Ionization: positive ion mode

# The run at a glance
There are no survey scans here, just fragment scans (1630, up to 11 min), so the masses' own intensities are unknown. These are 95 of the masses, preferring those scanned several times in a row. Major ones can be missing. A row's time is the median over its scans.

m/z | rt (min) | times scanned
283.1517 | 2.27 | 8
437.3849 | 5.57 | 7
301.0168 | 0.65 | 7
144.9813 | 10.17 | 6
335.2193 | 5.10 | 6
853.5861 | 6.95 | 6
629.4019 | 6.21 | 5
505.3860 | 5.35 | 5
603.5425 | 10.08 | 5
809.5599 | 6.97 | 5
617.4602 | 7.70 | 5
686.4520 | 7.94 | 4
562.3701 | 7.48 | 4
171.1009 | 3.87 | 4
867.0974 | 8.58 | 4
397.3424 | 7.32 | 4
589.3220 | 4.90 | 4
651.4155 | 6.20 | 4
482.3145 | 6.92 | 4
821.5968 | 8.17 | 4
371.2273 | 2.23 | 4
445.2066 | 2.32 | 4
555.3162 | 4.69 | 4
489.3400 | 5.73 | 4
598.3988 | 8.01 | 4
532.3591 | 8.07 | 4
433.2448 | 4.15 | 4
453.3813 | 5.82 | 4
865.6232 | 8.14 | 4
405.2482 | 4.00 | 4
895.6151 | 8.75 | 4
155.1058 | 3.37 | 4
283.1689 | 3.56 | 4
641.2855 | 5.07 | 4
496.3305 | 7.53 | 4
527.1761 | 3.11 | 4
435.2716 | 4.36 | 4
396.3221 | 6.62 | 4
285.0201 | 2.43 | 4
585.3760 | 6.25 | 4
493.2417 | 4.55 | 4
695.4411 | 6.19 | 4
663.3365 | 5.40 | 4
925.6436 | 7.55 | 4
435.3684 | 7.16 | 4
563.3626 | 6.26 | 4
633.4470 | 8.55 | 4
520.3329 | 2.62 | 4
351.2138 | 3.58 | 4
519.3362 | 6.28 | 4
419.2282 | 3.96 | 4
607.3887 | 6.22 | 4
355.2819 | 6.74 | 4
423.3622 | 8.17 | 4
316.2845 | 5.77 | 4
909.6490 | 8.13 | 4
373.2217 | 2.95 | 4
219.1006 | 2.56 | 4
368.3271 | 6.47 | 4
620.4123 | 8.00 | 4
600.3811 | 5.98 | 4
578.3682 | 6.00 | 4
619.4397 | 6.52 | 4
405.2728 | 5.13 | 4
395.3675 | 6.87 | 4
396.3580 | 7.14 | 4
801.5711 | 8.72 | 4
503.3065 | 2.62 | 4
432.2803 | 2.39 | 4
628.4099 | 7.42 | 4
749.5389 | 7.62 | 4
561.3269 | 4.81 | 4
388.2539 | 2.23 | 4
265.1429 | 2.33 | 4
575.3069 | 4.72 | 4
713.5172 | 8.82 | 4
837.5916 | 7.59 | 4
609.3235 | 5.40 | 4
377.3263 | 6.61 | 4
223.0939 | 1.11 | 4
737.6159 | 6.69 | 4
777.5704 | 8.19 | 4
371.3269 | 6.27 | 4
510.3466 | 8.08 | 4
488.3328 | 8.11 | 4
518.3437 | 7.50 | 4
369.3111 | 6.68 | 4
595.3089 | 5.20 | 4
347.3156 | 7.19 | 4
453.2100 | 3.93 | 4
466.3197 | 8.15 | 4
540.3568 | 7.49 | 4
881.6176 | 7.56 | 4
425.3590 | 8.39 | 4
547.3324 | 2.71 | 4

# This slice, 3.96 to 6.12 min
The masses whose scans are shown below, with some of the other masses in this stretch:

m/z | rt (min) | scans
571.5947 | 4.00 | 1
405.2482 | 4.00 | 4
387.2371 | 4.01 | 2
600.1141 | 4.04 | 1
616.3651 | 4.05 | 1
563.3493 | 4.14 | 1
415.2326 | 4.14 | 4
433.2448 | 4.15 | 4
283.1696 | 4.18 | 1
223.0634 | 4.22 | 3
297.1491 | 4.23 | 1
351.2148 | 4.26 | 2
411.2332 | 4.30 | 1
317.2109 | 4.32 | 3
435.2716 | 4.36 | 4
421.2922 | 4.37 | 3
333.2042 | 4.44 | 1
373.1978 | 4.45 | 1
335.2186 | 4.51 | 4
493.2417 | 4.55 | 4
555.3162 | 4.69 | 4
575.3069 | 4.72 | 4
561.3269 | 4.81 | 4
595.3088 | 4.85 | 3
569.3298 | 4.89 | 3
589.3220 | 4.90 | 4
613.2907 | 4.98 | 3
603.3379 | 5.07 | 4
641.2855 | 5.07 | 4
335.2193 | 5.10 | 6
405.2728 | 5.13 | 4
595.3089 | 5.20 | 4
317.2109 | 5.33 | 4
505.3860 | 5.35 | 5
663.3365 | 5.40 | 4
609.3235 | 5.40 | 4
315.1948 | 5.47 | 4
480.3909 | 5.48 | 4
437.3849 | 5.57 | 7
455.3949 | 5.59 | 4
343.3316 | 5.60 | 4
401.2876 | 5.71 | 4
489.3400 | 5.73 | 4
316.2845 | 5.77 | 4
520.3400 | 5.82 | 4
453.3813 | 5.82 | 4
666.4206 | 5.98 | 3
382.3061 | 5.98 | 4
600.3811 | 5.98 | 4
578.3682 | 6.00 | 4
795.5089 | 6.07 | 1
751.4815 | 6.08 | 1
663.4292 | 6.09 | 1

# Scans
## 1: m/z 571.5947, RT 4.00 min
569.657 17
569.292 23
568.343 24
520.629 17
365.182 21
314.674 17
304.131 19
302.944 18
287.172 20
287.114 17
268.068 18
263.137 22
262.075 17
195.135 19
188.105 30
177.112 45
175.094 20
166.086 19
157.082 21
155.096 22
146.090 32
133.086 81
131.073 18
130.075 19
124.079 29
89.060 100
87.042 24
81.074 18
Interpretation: Fragments with one fitting formula: 133.086 C6H13O3+, 89.060 C4H9O2+.

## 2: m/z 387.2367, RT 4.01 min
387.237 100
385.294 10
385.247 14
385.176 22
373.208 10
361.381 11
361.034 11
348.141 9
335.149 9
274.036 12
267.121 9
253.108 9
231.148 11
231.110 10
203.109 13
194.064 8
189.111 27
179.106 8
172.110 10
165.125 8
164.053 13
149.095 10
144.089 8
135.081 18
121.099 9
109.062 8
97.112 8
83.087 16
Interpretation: Tentative composition C20H35O7+. A better scan would help confirm this.

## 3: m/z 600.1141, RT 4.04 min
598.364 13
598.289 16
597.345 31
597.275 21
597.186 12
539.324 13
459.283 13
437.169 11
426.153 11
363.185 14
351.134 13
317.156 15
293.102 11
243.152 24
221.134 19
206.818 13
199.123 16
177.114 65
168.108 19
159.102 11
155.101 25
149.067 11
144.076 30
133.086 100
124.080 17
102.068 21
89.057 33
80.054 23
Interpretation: Fragments with one fitting formula: 159.102 C8H15O3+, 133.086 C6H13O3+.

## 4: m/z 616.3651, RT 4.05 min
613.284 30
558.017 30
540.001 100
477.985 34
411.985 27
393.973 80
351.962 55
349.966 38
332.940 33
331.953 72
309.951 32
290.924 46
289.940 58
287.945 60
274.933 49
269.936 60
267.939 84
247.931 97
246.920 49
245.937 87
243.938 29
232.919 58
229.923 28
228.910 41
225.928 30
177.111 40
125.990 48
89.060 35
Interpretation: Not annotated.

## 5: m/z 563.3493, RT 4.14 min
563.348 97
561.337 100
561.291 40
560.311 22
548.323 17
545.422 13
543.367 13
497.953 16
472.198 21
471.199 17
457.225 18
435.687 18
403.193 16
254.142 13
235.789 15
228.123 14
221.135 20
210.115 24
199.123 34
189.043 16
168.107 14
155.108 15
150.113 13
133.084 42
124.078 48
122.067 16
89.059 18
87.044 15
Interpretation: Fragments with one fitting formula: 150.113 C6H16NO3+, 89.059 C4H9O2+, 87.044 C4H7O2+.

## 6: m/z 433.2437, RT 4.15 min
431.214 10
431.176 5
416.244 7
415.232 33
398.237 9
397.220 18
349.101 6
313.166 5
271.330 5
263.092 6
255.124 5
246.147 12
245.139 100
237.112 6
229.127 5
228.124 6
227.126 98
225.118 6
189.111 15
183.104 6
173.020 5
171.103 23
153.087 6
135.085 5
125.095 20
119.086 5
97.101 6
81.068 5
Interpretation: Tentative composition C21H37O9+. A better scan would help confirm this. (p = 0.74).
Peaks:
97.101 C7H13+
119.086 C9H11+
125.095 C8H13O+
189.111 C9H17O4+
237.112 C13H17O4+
245.139 C12H21O5+
397.220 C21H33O7+ (loss of 2 H2O)
415.232 C21H35O8+ (loss of H2O)

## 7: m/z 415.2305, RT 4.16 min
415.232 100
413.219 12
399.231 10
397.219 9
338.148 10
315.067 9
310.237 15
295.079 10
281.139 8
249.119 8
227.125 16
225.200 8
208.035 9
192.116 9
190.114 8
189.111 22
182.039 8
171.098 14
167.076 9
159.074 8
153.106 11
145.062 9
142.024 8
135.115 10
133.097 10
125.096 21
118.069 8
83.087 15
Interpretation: Tentative composition C21H35O8+. A better scan would help confirm this.

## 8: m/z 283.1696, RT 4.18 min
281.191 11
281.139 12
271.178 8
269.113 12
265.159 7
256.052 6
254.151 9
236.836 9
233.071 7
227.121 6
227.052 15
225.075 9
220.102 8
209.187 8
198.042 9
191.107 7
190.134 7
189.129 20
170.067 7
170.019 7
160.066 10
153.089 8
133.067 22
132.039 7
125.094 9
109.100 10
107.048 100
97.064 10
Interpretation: C19H23O2+; most likely C19H22O2 as [M+H]+. No structure assigned. A better scan would help confirm this. (p = 0.73).
Peaks:
97.064 C6H9O+
107.048 C7H7O+
109.100 C8H13+
191.107 C12H15O2+ (loss of C7H8)
265.159 C19H21O+ (loss of H2O)

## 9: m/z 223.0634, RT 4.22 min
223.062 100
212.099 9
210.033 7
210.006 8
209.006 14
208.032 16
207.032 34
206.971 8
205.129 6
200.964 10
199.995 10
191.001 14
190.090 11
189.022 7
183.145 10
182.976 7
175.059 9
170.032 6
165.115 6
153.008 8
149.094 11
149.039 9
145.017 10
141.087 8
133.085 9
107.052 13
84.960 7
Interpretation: Likely siloxane background ion. A better scan would help confirm this. (p = 0.93)

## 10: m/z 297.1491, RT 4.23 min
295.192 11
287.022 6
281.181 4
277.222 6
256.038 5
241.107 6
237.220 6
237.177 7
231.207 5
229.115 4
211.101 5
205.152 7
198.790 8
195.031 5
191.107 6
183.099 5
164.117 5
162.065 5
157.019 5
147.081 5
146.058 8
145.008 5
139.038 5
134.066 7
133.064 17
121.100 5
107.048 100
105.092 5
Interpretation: C19H21O3+; most likely C19H20O3 as [M+H]+. No structure assigned.

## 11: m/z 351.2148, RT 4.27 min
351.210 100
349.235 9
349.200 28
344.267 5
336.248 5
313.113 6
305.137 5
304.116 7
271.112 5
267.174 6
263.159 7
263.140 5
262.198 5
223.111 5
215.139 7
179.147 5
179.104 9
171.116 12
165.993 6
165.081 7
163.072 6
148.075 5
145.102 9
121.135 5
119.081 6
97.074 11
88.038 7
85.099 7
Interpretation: Fragments with one fitting formula: 171.116 C13H15+, 119.081 C4H11N2O2+.

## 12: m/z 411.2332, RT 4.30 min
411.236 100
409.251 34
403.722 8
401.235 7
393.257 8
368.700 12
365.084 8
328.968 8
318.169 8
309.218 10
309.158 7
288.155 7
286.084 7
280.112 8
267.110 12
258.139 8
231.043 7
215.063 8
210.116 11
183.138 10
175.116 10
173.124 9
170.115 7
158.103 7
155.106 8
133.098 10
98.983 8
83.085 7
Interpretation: Fragments with one fitting formula: 155.106 C9H15O2+, 83.085 C6H11+.

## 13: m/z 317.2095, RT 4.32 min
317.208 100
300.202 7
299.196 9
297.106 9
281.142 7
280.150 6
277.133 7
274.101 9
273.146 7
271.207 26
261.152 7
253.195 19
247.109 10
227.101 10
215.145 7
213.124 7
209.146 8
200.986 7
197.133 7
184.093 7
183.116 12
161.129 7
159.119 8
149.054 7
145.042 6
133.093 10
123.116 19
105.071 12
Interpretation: Fragments with one fitting formula: 123.116 C9H15+.

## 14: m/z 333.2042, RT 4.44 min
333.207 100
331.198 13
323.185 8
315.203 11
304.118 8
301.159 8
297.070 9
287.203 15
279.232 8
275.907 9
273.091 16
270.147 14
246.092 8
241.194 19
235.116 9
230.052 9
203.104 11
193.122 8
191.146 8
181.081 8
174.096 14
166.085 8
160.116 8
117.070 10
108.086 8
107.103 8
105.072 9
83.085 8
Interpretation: Tentative composition C20H29O4+. A better scan would help confirm this.

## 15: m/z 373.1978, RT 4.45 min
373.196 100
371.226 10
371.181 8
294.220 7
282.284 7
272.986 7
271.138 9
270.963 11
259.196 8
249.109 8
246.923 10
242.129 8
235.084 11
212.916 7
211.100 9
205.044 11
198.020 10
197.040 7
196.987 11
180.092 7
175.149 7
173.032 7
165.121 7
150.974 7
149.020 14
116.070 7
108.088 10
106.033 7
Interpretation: Tentative composition C20H30NaO5+.

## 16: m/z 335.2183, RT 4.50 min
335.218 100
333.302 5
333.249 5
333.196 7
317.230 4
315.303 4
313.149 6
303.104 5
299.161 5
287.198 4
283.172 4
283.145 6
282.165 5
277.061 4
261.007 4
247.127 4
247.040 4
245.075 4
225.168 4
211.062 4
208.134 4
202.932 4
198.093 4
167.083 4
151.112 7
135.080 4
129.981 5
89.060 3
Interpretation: Tentative composition C18H32NaO4+. A better scan would help confirm this.

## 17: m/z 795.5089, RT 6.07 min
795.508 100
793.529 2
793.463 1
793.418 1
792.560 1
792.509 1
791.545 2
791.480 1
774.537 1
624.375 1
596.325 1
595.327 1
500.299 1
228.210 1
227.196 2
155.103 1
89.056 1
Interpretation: Tentative composition C38H76NaO15+. Another ion of the same compound would help confirm this.

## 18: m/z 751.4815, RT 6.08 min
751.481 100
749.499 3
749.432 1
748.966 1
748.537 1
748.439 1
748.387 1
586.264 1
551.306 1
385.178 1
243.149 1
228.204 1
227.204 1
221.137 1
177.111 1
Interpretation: Tentative composition C36H72NaO14+. A better scan would help confirm this.

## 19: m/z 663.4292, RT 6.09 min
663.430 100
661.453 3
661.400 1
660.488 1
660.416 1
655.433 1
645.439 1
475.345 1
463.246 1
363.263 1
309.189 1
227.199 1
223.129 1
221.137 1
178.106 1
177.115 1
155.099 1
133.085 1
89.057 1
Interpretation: Composition C32H64NaO12+; not identified further. Another ion of the same compound would help confirm this.

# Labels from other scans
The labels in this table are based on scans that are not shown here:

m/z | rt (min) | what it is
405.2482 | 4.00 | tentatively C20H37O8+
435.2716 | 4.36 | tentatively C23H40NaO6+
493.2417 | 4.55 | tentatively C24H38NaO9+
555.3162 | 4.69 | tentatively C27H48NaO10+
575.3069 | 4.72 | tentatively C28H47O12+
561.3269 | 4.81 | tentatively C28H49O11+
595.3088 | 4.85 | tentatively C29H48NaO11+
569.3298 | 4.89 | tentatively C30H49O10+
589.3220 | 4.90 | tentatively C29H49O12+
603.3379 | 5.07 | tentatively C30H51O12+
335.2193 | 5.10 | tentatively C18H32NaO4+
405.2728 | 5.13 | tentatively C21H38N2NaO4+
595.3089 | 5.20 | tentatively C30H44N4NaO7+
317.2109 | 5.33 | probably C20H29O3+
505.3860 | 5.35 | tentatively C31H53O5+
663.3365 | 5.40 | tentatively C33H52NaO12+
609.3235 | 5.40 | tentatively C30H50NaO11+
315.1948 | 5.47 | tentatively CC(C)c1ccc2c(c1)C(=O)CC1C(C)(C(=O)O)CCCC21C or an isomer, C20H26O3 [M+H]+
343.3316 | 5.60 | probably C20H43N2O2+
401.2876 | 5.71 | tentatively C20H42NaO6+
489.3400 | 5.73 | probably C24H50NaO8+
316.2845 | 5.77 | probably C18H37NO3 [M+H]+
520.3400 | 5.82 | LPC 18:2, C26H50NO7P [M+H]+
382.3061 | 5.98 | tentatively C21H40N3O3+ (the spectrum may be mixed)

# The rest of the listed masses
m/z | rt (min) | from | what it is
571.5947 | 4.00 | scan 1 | unassigned
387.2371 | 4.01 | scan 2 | tentatively C20H35O7+
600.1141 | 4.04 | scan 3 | unassigned
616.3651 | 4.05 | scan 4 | unassigned
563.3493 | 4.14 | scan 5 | unassigned
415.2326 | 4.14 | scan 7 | tentatively C21H35O8+
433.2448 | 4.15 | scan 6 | tentatively C21H37O9+
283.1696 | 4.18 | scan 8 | probably C19H22O2 [M+H]+
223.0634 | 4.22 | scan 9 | probably a siloxane background ion
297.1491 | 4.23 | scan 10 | probably C19H20O3 [M+H]+
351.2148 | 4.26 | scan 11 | unassigned
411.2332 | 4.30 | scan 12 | unassigned
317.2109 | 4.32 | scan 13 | unassigned
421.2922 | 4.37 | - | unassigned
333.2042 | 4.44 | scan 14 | tentatively C20H29O4+
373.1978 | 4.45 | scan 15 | tentatively C20H30NaO5+
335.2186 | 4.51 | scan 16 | tentatively C18H32NaO4+
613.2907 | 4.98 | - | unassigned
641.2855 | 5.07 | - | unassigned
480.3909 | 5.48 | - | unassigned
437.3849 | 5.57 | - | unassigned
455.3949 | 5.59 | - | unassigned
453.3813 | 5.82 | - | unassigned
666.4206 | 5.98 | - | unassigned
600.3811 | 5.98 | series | likely an ethoxylated polymer, one of a series with steps of C2H4O
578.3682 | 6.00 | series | likely an ethoxylated polymer, one of a series with steps of C2H4O
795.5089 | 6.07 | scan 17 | tentatively C38H76NaO15+, in a PEG-type series, so probably a contaminant
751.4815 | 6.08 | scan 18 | tentatively C36H72NaO14+, in a PEG-type series, so probably a contaminant
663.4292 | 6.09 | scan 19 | probably C32H64NaO12+, in a PEG-type series, so probably a contaminant